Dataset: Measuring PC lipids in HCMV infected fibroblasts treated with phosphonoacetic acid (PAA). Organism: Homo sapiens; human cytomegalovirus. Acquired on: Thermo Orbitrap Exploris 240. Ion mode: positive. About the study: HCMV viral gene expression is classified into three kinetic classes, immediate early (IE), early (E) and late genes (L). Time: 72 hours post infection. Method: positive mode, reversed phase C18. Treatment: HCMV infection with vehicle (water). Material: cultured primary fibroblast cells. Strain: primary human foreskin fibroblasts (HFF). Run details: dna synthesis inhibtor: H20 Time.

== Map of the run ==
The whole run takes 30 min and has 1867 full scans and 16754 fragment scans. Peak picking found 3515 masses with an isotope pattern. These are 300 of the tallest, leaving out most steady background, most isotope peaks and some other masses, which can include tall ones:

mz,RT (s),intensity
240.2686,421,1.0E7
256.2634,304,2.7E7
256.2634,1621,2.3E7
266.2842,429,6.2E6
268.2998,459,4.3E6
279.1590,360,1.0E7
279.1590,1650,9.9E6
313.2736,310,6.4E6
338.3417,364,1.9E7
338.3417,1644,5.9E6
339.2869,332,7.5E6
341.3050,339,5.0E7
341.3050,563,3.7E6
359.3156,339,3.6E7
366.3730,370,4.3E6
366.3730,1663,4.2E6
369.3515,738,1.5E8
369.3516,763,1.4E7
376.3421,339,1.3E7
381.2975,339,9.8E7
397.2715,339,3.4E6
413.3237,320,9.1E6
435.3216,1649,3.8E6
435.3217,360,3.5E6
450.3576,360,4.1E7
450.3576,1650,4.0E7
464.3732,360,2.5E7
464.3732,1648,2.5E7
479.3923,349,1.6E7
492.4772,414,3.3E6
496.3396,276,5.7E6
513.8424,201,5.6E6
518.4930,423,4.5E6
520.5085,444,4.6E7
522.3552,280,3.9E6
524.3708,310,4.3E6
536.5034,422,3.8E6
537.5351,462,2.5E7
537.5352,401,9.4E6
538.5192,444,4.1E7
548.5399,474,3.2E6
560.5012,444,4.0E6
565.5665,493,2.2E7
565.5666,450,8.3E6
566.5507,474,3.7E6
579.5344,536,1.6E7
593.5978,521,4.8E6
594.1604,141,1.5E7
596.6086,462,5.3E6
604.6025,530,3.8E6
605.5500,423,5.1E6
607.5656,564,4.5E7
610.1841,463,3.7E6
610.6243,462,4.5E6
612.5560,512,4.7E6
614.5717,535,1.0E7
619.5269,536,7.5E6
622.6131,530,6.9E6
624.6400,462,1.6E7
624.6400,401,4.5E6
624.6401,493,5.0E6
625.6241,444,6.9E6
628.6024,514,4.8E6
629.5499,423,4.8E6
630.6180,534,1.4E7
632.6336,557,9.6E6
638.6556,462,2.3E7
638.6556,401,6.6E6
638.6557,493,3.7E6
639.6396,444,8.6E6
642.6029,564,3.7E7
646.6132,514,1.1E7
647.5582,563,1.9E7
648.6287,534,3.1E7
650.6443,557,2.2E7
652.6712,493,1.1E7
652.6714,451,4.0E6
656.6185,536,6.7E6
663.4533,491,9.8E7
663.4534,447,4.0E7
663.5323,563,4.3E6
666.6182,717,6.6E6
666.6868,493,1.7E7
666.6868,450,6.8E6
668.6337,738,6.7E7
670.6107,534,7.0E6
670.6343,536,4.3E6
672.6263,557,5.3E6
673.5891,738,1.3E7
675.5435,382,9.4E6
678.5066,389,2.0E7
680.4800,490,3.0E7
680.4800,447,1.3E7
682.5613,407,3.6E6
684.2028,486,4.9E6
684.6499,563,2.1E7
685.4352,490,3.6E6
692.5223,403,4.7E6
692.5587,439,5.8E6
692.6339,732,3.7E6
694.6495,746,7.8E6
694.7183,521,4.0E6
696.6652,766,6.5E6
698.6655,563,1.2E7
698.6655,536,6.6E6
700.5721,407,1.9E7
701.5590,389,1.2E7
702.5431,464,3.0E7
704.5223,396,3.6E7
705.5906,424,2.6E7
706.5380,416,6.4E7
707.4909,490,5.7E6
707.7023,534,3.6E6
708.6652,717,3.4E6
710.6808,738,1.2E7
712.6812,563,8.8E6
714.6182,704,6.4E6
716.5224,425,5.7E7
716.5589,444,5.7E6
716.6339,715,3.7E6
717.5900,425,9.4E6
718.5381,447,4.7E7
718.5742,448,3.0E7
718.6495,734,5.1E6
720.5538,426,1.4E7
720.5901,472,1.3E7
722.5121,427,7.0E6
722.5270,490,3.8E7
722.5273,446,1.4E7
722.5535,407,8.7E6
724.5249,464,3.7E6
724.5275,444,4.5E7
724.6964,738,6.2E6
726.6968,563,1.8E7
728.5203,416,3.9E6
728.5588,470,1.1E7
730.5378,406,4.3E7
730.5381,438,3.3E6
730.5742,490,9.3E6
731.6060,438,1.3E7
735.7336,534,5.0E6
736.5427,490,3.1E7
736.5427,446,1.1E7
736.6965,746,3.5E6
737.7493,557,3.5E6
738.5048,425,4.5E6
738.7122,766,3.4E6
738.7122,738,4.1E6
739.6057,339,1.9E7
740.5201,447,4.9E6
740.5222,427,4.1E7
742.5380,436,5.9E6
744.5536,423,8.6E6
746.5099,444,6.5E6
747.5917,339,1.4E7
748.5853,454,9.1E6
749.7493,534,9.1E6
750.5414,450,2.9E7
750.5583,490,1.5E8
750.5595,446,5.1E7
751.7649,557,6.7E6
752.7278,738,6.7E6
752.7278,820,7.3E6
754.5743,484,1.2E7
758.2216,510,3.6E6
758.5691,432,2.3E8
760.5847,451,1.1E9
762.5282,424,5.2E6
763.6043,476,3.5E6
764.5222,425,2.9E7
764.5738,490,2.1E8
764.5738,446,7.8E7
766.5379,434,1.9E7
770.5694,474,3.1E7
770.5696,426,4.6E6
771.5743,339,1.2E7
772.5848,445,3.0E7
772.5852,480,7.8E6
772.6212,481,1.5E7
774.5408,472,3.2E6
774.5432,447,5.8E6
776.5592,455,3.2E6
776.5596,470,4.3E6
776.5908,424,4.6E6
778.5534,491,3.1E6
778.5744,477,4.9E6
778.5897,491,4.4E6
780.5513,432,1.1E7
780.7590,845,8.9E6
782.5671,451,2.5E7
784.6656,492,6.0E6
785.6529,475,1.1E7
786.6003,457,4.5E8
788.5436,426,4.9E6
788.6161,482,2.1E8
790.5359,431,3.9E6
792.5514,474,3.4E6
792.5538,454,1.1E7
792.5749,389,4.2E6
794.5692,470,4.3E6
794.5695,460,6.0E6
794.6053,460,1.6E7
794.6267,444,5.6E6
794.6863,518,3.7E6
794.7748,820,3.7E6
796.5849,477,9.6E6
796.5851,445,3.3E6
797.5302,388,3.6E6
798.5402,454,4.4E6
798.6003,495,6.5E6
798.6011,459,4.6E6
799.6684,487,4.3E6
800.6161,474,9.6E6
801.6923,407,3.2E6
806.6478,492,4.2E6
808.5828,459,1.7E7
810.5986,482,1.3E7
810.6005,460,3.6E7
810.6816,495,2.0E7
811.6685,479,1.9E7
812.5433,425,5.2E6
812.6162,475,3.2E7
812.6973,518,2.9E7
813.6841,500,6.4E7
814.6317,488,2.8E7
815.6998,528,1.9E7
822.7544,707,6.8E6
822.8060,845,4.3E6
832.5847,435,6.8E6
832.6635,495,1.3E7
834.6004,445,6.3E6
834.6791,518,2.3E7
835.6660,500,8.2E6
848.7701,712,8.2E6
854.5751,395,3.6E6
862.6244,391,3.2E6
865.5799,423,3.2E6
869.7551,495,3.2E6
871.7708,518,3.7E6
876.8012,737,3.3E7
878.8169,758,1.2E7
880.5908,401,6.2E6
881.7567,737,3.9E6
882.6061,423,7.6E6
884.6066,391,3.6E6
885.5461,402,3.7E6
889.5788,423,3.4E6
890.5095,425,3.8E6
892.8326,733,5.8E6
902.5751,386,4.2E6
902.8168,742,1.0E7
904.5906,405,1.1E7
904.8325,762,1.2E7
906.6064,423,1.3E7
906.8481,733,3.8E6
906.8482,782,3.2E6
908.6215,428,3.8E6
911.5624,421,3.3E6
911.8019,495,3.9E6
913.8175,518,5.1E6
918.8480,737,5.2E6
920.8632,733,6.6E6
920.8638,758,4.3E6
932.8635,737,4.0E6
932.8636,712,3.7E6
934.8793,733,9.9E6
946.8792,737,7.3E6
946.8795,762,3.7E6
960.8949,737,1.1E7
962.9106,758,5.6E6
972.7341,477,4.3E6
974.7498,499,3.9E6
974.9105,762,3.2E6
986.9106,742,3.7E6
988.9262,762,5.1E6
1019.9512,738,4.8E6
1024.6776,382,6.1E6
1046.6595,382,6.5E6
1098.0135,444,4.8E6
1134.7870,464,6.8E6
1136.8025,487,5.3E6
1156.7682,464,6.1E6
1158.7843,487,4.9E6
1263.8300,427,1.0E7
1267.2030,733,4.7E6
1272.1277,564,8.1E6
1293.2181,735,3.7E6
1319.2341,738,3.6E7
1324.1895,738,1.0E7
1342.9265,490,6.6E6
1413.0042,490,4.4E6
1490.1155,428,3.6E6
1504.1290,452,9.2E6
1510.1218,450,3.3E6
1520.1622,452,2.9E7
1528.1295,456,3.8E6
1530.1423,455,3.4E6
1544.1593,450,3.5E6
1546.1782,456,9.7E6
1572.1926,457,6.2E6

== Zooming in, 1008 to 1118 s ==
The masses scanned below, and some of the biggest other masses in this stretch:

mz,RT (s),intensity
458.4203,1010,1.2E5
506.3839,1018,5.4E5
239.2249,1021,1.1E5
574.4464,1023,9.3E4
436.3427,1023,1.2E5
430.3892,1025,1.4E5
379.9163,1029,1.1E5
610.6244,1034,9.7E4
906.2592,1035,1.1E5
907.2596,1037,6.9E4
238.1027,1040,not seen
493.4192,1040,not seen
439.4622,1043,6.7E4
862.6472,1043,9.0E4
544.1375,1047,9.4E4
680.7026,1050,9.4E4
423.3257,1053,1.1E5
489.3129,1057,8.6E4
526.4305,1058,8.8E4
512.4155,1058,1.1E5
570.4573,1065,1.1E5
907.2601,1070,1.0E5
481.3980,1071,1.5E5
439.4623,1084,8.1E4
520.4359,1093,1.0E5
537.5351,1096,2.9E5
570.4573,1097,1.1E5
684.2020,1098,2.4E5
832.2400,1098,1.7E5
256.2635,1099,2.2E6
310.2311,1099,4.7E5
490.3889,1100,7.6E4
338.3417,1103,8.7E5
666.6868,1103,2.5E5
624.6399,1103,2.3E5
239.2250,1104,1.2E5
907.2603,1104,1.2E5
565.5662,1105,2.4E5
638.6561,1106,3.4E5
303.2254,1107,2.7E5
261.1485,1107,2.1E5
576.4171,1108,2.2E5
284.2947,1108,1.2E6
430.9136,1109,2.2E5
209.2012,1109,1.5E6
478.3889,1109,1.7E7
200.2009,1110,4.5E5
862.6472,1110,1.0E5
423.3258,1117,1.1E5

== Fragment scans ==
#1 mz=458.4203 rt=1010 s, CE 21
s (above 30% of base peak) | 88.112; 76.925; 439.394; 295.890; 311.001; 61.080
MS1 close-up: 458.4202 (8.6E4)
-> Best ion formula, uncertain: C27H56NO4+. Some main peaks are unassigned, so the spectrum may be mixed.

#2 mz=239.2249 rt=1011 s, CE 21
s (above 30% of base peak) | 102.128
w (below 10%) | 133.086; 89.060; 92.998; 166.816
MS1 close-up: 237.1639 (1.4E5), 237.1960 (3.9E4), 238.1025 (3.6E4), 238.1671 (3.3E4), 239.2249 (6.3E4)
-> Formula: undetermined. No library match.

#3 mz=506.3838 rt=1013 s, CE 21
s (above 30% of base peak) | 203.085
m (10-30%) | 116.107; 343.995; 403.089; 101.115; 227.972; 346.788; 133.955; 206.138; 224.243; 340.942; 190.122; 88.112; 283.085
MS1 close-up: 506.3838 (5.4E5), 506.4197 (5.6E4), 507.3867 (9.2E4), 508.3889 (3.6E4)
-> Best ion formula, uncertain: C30H52NO5+. A better scan would help confirm this.
Fragment ions:
88.112 C5H14N+
116.107 C6H14NO+
190.122 C12H16NO+
203.085 C16H11+
206.138 C9H20NO4+

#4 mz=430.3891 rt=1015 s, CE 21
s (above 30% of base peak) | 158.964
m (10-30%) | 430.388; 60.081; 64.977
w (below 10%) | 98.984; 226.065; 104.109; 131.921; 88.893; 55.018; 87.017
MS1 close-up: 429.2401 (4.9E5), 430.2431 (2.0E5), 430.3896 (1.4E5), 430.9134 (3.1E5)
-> Formula: undetermined. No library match. The spectrum may be mixed.

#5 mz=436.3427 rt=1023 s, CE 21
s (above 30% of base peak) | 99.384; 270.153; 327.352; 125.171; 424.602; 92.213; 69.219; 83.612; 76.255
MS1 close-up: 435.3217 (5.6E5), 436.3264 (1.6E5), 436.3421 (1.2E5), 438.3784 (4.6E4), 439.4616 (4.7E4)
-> Best ion formula, uncertain: C26H46NO4+. Another ion of the same compound would help confirm this. Some main peaks are unassigned, so the spectrum may be mixed. The spectrum may be mixed.

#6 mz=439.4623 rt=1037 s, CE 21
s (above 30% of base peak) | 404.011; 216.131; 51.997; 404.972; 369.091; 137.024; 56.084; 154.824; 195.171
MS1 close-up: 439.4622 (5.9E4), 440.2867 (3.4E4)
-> Best ion formula, uncertain: C28H59N2O+. A better scan would help confirm this. Some main peaks are unassigned, so the spectrum may be mixed.

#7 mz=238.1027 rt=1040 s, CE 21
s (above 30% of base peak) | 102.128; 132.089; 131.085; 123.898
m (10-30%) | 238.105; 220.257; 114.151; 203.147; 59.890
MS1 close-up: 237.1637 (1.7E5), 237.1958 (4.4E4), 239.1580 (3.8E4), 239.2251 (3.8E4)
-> Formula: undetermined. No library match.

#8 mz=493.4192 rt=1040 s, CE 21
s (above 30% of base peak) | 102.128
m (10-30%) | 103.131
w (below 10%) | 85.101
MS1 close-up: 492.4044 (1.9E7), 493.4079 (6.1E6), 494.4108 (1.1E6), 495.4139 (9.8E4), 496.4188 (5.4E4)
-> Formula: undetermined. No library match.

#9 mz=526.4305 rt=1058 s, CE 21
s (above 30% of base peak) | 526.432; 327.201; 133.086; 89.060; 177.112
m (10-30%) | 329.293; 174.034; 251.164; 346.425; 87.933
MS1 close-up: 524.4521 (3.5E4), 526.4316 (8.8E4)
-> C27H60NO8+; most likely C27H56O8 as [M+NH4]+. No structure assigned. Class: Organooxygen compounds.
Ranked candidates for C27H56O8 [M+NH4]+:
CCCCCCCCCCCC(C)OCCOCCOCCOCCOCCOCCOCCO (in silico) (0.07)
CCCCCCCCCCCCCOCCOCCOCCOCCOCCOCCOCCO (0.07)
other (0.86)
Fragment ions:
251.164 C15H23O3+
327.201 C14H31O8+ (loss of C13H29N)
526.432 precursor

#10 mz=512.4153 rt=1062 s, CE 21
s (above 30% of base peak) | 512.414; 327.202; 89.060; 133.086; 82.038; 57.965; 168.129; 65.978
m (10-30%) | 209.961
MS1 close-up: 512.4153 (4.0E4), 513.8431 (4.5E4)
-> C26H58NO8+; most likely C26H54O8 as [M+NH4]+. No structure assigned.
Ranked candidates for C26H54O8 [M+NH4]+:
Dodecylheptaglycol, CCCCCCCCCCCCOCCOCCOCCOCCOCCOCCOCCO (0.42)
other (0.58)
Fragment ions:
89.060 C4H9O2+
133.086 C6H13O3+
327.202 C14H31O8+ (loss of C12H27N)
512.414 precursor

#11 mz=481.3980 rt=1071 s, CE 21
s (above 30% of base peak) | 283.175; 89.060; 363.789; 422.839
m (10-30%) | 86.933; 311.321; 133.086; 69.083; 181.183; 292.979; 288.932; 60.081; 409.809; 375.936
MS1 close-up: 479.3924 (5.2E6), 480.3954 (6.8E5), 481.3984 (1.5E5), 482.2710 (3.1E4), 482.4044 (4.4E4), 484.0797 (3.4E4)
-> Formula: undetermined. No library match.

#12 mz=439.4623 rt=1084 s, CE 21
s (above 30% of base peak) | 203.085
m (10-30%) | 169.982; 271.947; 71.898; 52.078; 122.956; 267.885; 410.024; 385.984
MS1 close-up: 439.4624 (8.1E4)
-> Formula candidates: C28H59N2O+, score 0.11. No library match.

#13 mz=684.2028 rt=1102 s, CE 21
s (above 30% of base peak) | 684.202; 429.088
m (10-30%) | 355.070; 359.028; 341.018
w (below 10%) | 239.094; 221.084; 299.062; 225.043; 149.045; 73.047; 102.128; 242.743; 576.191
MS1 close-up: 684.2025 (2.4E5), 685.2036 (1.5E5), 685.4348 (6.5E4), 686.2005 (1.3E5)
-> Reads as siloxane background ion.

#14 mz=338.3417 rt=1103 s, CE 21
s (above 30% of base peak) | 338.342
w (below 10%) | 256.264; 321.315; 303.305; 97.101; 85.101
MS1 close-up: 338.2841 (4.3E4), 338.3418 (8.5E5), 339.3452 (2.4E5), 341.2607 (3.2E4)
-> C22H44NO+; most likely C22H43NO as [M+H]+. No structure assigned.
Fragment ions:
85.101 C6H13+
97.101 C7H13+
256.264 C16H34NO+ (loss of C6H10)
303.305 C22H39+ (loss of H2O + NH3)
321.315 C22H41O+ (loss of NH3)
338.342 precursor

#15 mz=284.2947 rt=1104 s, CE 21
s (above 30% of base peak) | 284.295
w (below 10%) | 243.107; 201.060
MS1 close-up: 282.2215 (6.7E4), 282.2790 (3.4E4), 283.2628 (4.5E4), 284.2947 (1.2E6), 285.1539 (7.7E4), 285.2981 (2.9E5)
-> Best ion formula, uncertain: C18H38NO+. A better scan would help confirm this.

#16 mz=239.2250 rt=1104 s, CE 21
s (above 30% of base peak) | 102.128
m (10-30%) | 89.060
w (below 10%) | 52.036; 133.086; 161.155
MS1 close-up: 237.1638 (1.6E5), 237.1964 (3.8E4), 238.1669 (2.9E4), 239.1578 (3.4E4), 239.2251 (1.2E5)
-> Formula: undetermined. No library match.

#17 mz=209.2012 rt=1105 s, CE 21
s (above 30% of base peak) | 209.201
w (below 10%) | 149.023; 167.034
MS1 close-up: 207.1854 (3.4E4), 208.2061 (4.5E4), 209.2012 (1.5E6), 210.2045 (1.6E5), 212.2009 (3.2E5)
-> Ion formula C13H25N2+; adduct and structure open. A better scan would help confirm this.

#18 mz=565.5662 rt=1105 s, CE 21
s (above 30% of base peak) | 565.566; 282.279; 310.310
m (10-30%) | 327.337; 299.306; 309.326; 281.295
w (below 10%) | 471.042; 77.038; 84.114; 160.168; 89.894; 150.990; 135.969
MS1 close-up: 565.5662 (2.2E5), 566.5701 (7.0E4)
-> Likely N-[2-(hexadecanoylamino)ethyl]octadecanamide, CCCCCCCCCCCCCCCCCC(=O)NCCNC(=O)CCCCCCCCCCCCCCC or a close isomer (C36H72N2O2, [M+H]+).
Fragment ions:
77.038 C6H5+
281.295 C18H37N2+
282.279 C18H36NO+
299.306 C18H39N2O+
309.326 C20H41N2+
310.310 C20H40NO+
327.337 C20H43N2O+
565.566 precursor

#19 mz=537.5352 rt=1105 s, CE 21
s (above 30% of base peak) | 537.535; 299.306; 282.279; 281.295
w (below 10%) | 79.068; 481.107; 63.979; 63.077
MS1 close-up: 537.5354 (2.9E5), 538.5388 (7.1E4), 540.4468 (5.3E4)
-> Likely N-[2-(hexadecanoylamino)ethyl]hexadecanamide, CCCCCCCCCCCCCCCC(=O)NCCNC(=O)CCCCCCCCCCCCCCC or a close isomer (C34H68N2O2, [M+H]+). Class: Fatty Acyls.
Fragment ions:
281.295 C18H37N2+
282.279 C18H36NO+
299.306 C18H39N2O+
537.535 precursor

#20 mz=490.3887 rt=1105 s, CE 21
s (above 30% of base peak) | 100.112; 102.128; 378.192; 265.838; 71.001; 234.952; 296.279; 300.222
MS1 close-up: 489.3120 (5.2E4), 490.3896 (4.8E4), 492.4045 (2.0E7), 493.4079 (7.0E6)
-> Best ion formula, uncertain: C30H52NO4+.
Fragment ions:
100.112 C6H14N+
102.128 C6H16N+

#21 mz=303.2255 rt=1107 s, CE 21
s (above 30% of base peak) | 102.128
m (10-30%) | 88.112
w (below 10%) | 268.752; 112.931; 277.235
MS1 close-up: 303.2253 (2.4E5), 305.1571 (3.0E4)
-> Formula: undetermined. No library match.

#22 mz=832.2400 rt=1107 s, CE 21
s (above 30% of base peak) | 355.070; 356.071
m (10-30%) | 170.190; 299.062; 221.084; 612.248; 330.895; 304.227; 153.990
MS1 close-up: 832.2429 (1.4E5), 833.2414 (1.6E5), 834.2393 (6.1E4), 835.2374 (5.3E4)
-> Reads as siloxane background ion.

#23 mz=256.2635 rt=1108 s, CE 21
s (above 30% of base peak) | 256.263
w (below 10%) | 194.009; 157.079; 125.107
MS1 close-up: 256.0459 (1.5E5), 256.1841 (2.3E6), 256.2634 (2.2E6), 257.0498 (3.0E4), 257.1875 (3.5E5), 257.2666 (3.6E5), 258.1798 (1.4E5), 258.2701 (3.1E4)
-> Ion formula C16H34NO+; adduct and structure open. Possibly formed in the source. The spectrum may be mixed.

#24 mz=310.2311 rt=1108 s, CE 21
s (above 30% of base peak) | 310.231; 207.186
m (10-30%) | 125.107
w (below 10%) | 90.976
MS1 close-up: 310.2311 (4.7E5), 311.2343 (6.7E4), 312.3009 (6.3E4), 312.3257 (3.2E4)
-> Best ion formula, uncertain: C17H32N3S+.
Ranked candidates for C17H31N3S [M+H]+:
N,N'-dicyclohexylthiomorpholine-4-carboximidamide, C1CCC(N=C(NC2CCCCC2)N2CCSCC2)CC1 (0.46)
other (0.54)
Fragment ions:
125.107 C7H13N2+ (loss of C10H19NS)
207.186 C13H23N2+ (loss of C4H9NS)
310.231 precursor

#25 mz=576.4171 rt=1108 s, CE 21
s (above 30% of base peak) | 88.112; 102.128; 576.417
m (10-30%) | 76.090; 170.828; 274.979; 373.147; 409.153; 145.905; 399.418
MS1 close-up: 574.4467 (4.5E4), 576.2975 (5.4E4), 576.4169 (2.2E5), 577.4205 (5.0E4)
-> Formula candidates: C34H59NO4P+, score 0.23. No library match.

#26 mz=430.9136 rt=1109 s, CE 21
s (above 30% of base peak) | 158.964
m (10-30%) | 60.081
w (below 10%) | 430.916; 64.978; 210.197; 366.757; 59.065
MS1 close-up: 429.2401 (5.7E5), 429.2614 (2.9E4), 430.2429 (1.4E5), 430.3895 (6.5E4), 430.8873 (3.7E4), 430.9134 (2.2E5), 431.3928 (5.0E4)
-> Reads as salt cluster ion. A better scan would help confirm this. The spectrum may be mixed.

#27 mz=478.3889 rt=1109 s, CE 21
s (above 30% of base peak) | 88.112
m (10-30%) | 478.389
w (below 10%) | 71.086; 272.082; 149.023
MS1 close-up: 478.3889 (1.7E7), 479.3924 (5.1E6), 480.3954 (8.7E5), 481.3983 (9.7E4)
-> Best ion formula, uncertain: C29H52NO4+.
Fragment ions:
71.086 C5H11+
88.112 C5H14N+
478.389 precursor

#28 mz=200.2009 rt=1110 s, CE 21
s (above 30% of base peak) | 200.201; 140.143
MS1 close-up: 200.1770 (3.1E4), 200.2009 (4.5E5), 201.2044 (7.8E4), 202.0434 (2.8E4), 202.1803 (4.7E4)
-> C12H26NO+; most likely C12H25NO as [M+H]+. No structure assigned.
Fragment ions:
140.143 C9H18N+ (loss of C3H8O)
200.201 precursor

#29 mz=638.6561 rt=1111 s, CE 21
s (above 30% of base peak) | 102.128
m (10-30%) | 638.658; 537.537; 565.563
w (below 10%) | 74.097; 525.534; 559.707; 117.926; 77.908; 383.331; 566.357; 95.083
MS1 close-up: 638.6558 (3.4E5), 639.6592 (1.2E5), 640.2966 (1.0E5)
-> Formula candidates: C40H84N3O2+, score 0.26. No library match.

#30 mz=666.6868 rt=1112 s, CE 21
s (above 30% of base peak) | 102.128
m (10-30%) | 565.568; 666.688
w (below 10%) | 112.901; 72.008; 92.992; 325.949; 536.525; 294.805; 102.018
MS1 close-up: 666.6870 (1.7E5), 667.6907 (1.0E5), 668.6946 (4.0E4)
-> Formula candidates: C42H88N3O2+, score 0.44. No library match.

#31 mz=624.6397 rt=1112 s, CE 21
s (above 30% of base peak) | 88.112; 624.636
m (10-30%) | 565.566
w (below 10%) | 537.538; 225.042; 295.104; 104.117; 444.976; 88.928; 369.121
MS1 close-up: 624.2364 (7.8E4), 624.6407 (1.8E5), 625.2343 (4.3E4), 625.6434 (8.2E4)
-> Mass differences fit C3H9N to 565.566. Formula candidates: C39H82N3O2+, score 0.14. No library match.

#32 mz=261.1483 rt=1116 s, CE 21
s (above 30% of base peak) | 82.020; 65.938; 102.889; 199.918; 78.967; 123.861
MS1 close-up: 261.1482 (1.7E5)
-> Ion formula C16H21O3+; adduct and structure open. Another ion of the same compound would help confirm this.

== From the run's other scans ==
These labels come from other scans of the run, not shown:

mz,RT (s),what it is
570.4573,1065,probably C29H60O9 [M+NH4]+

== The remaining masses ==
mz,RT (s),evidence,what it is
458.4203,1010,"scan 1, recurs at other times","tentatively C27H56NO4+ (the spectrum may be mixed) (perhaps background, or a peak's tail)"
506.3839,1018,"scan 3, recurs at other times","tentatively C30H52NO5+ (perhaps background, or a peak's tail)"
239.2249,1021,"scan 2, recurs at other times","not assigned (perhaps background, or a peak's tail)"
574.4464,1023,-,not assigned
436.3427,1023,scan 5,tentatively C26H46NO4+ (the spectrum may be mixed)
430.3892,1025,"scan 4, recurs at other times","not assigned (perhaps background, or a peak's tail)"
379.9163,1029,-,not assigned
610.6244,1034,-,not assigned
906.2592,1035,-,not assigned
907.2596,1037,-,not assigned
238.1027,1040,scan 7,not assigned
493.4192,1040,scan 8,not assigned
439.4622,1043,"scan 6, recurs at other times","tentatively C28H59N2O+ (the spectrum may be mixed) (perhaps background, or a peak's tail)"
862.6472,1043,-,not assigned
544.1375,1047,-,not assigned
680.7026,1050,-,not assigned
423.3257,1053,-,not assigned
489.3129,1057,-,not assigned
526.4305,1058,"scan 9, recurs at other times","probably C27H56O8 [M+NH4]+ (perhaps background, or a peak's tail)"
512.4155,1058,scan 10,probably C26H54O8 [M+NH4]+
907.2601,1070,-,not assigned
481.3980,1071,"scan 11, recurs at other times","not assigned (perhaps background, or a peak's tail)"
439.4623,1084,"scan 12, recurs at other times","not assigned (perhaps background, or a peak's tail)"
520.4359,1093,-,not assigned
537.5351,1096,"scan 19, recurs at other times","likely N-[2-(hexadecanoylamino)ethyl]hexadecanamide or an isomer, C34H68N2O2 [M+H]+, usually a lab contaminant (perhaps background, or a peak's tail)"
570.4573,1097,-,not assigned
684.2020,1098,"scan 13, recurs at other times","probably a siloxane background ion (perhaps background, or a peak's tail)"
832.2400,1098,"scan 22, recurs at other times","probably a siloxane background ion (perhaps background, or a peak's tail)"
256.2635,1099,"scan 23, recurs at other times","probably C16H34NO+ (the spectrum may be mixed) (perhaps background, or a peak's tail)"
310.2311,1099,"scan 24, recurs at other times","tentatively C17H32N3S+ (perhaps background, or a peak's tail)"
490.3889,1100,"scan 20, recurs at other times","tentatively C30H52NO4+ (perhaps background, or a peak's tail)"
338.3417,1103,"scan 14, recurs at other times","probably C22H43NO [M+H]+ (perhaps background, or a peak's tail)"
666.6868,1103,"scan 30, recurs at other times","not assigned (perhaps background, or a peak's tail)"
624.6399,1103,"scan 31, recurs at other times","not assigned (perhaps background, or a peak's tail)"
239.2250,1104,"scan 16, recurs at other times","not assigned (perhaps background, or a peak's tail)"
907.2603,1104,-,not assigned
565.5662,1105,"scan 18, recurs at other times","likely N-[2-(hexadecanoylamino)ethyl]octadecanamide or an isomer, C36H72N2O2 [M+H]+, usually a lab contaminant (perhaps background, or a peak's tail)"
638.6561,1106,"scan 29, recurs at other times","not assigned (perhaps background, or a peak's tail)"
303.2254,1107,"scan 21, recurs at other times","not assigned (perhaps background, or a peak's tail)"
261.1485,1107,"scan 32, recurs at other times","probably C16H21O3+ (perhaps background, or a peak's tail)"
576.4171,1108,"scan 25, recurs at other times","not assigned (perhaps background, or a peak's tail)"
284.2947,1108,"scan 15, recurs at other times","tentatively C18H38NO+ (perhaps background, or a peak's tail)"
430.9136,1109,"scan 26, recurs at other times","probably a salt cluster ion (perhaps background, or a peak's tail)"
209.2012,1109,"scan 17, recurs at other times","probably C13H25N2+ (perhaps background, or a peak's tail)"
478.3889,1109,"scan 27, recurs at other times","tentatively C29H52NO4+ (perhaps background, or a peak's tail)"
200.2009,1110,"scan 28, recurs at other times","probably C12H25NO [M+H]+ (perhaps background, or a peak's tail)"
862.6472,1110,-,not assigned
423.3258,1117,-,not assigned